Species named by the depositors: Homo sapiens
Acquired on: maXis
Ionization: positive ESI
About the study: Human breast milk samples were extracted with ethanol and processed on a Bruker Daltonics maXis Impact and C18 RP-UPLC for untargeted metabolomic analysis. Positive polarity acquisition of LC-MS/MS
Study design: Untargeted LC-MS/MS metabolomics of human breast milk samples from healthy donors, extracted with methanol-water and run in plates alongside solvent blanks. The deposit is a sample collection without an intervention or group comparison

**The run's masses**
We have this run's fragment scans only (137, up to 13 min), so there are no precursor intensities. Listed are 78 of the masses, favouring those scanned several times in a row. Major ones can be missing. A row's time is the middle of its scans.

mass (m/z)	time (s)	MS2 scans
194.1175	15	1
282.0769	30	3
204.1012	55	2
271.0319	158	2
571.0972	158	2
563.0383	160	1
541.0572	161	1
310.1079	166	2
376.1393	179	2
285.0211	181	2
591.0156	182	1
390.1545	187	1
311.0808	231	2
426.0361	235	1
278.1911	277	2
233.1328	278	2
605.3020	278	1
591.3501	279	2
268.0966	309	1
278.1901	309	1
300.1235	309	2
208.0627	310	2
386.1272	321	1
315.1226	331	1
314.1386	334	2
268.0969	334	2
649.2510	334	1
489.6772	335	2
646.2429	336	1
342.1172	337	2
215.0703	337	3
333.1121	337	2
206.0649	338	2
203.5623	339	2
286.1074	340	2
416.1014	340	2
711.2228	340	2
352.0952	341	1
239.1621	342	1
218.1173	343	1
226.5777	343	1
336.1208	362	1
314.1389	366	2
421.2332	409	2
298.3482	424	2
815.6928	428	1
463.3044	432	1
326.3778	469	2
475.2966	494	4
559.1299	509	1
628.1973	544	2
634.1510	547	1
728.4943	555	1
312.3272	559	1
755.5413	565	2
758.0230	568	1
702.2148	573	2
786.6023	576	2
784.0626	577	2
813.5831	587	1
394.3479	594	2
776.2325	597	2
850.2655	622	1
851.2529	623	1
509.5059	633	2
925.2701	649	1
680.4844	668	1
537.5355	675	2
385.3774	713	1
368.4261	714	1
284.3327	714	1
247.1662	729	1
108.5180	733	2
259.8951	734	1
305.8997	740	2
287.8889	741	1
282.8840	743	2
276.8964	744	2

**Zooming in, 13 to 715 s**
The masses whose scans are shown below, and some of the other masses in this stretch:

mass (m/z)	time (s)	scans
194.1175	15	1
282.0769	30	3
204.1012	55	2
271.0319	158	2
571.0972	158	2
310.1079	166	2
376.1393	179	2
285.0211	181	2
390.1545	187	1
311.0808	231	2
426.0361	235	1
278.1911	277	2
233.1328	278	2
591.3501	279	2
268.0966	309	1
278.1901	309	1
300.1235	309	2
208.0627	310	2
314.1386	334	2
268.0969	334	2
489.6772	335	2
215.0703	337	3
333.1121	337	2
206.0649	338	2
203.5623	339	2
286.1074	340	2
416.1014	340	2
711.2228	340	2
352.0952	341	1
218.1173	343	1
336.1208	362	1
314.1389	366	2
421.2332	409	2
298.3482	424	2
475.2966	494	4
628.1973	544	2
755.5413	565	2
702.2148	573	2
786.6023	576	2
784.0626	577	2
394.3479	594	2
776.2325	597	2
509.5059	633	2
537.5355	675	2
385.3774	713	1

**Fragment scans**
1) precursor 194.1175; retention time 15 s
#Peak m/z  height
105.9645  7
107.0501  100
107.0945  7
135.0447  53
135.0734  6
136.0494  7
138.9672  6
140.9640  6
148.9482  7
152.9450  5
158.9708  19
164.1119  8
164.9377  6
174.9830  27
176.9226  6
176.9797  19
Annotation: Ion formula probably C11H16NO2+.
Assigned peaks:
  135.0447 = C8H7O2+ (loss of C3H9N)
  107.0501 = C7H7O+ (loss of C4H9NO)

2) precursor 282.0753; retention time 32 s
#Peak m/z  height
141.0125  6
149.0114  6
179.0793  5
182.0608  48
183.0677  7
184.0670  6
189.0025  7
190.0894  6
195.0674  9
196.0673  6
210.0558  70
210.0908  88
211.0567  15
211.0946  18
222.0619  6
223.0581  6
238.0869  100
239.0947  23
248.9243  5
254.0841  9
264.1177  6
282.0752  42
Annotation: Ion C16H12NO4+, likely [M+H]+ of C16H11NO4; structure open.
Assigned peaks:
  282.0752 = C16H12NO4+ (precursor)
  238.0869 = C15H12NO2+ (loss of CO2)
  210.0908 = C14H12NO+ (loss of C2O3)
  210.0558 = C13H8NO2+ (loss of C3H4O2)
  182.0608 = C12H8NO+

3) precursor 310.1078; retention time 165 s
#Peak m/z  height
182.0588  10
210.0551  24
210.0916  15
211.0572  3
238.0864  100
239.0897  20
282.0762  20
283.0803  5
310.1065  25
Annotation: Ion formula probably C18H16NO4+.
Assigned peaks:
  310.1065 = C18H16NO4+ (precursor)
  282.0762 = C16H12NO4+ (loss of C2H4)
  238.0864 = C15H12NO2+ (loss of C3H4O2)
  210.0916 = C14H12NO+
  210.0551 = C13H8NO2+

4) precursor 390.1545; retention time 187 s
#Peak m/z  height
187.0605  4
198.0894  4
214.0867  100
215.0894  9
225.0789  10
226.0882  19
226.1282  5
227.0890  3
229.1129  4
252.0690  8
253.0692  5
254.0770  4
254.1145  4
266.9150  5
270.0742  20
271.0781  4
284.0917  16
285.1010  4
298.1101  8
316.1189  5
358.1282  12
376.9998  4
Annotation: Ion C20H24NO7+, likely [M+H]+ of C20H23NO7; structure open.
Assigned peaks:
  358.1282 = C19H20NO6+ (loss of CH4O)
  316.1189 = C17H18NO5+ (loss of C3H6O2)
  284.0917 = C16H14NO4+
  270.0742 = C12H14O7+•
  214.0867 = C13H12NO2+

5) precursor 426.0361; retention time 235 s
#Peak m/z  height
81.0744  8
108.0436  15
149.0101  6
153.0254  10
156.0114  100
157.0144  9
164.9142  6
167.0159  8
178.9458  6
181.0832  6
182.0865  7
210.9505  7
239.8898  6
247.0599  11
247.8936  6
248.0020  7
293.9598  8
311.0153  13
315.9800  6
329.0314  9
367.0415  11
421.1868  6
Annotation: Ion C15H16N5O4S3+, likely [M+H]+ of C15H15N5O4S3; structure open. A better scan would help confirm this.
Ranked candidates for C15H15N5O4S3 [M+H]+:
  Cc1nnc(NS(=O)(=O)c2ccc(NS(=O)(=O)c3ccc(N)cc3)cc2)s1 (in silico): 0.16
  something else: 0.84
Assigned peaks:
  367.0415 = C13H13N5O4S2+•
  311.0153 = C12H11N2O4S2+
  167.0159 = C8H7O2S+
  156.0114 = C6H6NO2S+
  108.0436 = C6H6NO+

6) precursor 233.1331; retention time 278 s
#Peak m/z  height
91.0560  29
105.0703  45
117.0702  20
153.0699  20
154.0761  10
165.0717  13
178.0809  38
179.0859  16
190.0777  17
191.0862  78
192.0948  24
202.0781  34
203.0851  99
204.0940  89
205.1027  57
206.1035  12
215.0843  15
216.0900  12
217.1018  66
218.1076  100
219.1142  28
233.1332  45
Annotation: Composition C18H17+; not identified further. Class: Dibenzocycloheptenes.
Assigned peaks:
  233.1332 = C18H17+ (precursor)
  217.1018 = C17H13+ (loss of CH4)
  204.0940 = C16H12+•
  203.0851 = C16H11+ (loss of C2H6)
  191.0862 = C15H11+ (loss of C3H6)
  190.0777 = C15H10+•
  153.0699 = C12H9+ (loss of C6H8)
  117.0702 = C9H9+
  105.0703 = C8H9+

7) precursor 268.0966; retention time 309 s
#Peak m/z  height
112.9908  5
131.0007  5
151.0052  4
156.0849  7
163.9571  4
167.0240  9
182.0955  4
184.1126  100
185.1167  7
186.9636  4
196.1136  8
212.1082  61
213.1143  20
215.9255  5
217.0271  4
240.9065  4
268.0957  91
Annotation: Composition C16H14NO3+; not identified further. Class: Coumarins and derivatives. A better scan would help confirm this.
Assigned peaks:
  268.0957 = C16H14NO3+ (precursor)
  184.1126 = C13H14N+ (loss of C3O3)

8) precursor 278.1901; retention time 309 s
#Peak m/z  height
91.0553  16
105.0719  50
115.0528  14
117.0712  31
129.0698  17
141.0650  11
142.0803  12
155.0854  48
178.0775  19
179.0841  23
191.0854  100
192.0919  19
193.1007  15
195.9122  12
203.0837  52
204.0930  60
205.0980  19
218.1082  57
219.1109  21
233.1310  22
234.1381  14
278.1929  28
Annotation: Ranked ion formulas (unconfirmed): C20H24N+ 0.72. Top candidate: [M+H]+ of C20H23N. Under C20H24N+: fragment formulas: 193.1007 C15H13+, 191.0854 C15H11+, 155.0854 C12H11+, 129.0698 C10H9+. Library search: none.

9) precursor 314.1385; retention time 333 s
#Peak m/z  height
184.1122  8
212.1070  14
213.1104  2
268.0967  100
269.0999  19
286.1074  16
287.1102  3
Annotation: [M+H]+ of C18H19NO4; best candidate, uncertain: Coumarin 314, CCOC(=O)c1cc2cc3c4c(c2oc1=O)CCCN4CCC3. Class: Coumarins and derivatives.
Ranked candidates for C18H19NO4 [M+H]+:
  Coumarin 314, CCOC(=O)c1cc2cc3c4c(c2oc1=O)CCCN4CCC3: 0.60
  something else: 0.40
Assigned peaks:
  286.1074 = C16H16NO4+ (loss of C2H4)
  268.0967 = C16H14NO3+ (loss of C2H6O)
  212.1070 = C14H14NO+
  184.1122 = C13H14N+

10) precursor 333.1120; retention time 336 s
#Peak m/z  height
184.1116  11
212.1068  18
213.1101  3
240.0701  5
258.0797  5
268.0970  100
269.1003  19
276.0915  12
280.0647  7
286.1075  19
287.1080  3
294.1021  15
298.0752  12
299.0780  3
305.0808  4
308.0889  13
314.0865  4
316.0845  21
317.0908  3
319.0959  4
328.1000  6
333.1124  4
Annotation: Likely metal adduct ion.

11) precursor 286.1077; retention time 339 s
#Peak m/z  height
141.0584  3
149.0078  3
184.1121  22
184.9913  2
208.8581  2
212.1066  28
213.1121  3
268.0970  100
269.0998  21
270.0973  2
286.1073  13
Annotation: [M+H]+ of C16H15NO4, probably Coumarin 343, O=C(O)c1cc2cc3c4c(c2oc1=O)CCCN4CCC3. Class: Coumarins and derivatives.
Ranked candidates for C16H15NO4 [M+H]+:
  Coumarin 343, O=C(O)c1cc2cc3c4c(c2oc1=O)CCCN4CCC3: 0.81
  something else: 0.19
Assigned peaks:
  286.1073 = C16H16NO4+ (precursor)
  268.0970 = C16H14NO3+ (loss of H2O)
  212.1066 = C14H14NO+ (loss of C2H2O3)
  184.1121 = C13H14N+

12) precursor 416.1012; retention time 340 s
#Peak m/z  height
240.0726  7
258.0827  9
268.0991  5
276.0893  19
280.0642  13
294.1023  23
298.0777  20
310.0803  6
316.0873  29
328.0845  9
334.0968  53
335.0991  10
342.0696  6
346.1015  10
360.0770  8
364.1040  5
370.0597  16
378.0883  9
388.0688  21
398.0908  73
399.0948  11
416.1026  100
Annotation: Precursor loses H2O to 398.0908, C2H4 to 388.0688, C2H6O to 370.0597. No confident formula. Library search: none.

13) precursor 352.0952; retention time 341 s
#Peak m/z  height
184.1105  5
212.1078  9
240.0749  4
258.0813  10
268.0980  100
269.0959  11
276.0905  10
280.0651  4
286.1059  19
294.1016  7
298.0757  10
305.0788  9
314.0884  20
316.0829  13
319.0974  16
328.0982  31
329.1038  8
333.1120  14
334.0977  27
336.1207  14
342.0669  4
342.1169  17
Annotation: [M+K]+ of C18H19NO4, probably Coumarin 314, CCOC(=O)c1cc2cc3c4c(c2oc1=O)CCCN4CCC3.

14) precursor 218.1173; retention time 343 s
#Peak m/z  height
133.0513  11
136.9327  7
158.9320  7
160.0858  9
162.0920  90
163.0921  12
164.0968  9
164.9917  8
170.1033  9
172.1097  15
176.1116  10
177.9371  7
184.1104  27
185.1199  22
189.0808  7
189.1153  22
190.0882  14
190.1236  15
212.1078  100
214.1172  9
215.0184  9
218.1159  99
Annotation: Precursor loses CO to 190.1236. No confident formula. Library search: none.

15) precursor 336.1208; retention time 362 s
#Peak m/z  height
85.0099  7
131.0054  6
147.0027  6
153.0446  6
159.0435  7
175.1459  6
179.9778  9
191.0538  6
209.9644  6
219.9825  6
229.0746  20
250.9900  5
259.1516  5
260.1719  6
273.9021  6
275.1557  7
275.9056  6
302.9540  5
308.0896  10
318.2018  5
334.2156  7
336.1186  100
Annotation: Composition C18H19NNaO4+; not identified further. This ion alone may not settle the call.

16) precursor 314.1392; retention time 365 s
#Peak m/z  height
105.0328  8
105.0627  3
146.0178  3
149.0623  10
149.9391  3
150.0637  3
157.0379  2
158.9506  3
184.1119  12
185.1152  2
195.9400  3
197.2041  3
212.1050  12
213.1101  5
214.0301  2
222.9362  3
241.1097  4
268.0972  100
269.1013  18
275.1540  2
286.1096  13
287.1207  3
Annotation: [M+H]+ of C18H19NO4, probably Coumarin 314, CCOC(=O)c1cc2cc3c4c(c2oc1=O)CCCN4CCC3. Class: Coumarins and derivatives. A better scan would help confirm this.
Ranked candidates for C18H19NO4 [M+H]+:
  Coumarin 314, CCOC(=O)c1cc2cc3c4c(c2oc1=O)CCCN4CCC3: 0.80
  something else: 0.20
Assigned peaks:
  268.0972 = C16H14NO3+ (loss of C2H6O)
  212.1050 = C11H16O4+•
  184.1119 = C13H14N+
  105.0328 = C7H5O+

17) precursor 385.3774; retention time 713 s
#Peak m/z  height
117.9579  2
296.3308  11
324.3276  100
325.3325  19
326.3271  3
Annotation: Ion C23H49N2O2+, likely [M+H]+ of C23H48N2O2; structure open.
Ranked candidates for C23H48N2O2 [M+H]+:
  N,N-dimethyl-3-(octadecanoylamino)propan-1-amine oxide, CCCCCCCCCCCCCCCCCC(=O)NCCC[N+](C)(C)[O-]: 0.49
  something else: 0.51
Assigned peaks:
  324.3276 = C21H42NO+ (loss of C2H7NO)
  296.3308 = C20H42N+ (loss of C3H7NO2)

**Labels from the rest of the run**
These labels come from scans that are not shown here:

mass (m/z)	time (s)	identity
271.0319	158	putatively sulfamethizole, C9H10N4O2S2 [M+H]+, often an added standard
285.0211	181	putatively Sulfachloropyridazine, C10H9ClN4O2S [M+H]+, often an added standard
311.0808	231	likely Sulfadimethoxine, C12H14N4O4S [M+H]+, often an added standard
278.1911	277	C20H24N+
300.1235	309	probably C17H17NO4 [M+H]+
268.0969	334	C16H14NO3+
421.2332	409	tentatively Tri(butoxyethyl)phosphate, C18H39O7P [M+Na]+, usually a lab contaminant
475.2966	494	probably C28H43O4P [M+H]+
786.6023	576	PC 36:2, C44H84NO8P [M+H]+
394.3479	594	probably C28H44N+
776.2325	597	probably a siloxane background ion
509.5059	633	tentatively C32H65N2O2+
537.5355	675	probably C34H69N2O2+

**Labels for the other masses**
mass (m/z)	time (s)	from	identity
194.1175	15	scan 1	tentatively C11H16NO2+
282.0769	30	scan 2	probably C16H11NO4 [M+H]+
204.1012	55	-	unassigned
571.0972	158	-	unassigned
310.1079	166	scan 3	tentatively C18H16NO4+
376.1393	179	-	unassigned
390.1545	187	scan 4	probably C20H23NO7 [M+H]+
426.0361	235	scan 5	probably C15H15N5O4S3 [M+H]+
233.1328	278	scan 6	C18H17+
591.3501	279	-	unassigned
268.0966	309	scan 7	probably C16H14NO3+
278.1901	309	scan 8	unassigned
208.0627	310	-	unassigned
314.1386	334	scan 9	tentatively Coumarin 314, C18H19NO4 [M+H]+, usually a lab contaminant
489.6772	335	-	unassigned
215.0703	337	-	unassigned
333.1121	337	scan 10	probably a metal adduct ion
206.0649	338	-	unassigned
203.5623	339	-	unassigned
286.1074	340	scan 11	likely Coumarin 343, C16H15NO4 [M+H]+, usually a lab contaminant
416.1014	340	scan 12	unassigned
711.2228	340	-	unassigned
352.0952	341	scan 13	likely Coumarin 314, C18H19NO4 [M+K]+, usually a lab contaminant
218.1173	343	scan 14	unassigned
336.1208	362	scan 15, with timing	probably [M+Na]+ of the molecule that gives 314.1389 (likely Coumarin 314), usually a lab contaminant
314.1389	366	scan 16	likely Coumarin 314, C18H19NO4 [M+H]+, usually a lab contaminant
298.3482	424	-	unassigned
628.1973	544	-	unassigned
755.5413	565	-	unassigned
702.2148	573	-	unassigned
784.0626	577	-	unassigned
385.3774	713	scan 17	probably C23H48N2O2 [M+H]+

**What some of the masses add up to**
- At 366 s, 2 masses probably come from one molecule, likely Coumarin 314 (C18H19NO4), usually a lab contaminant: 314.1389 [M+H]+ and 336.1208 [M+Na]+.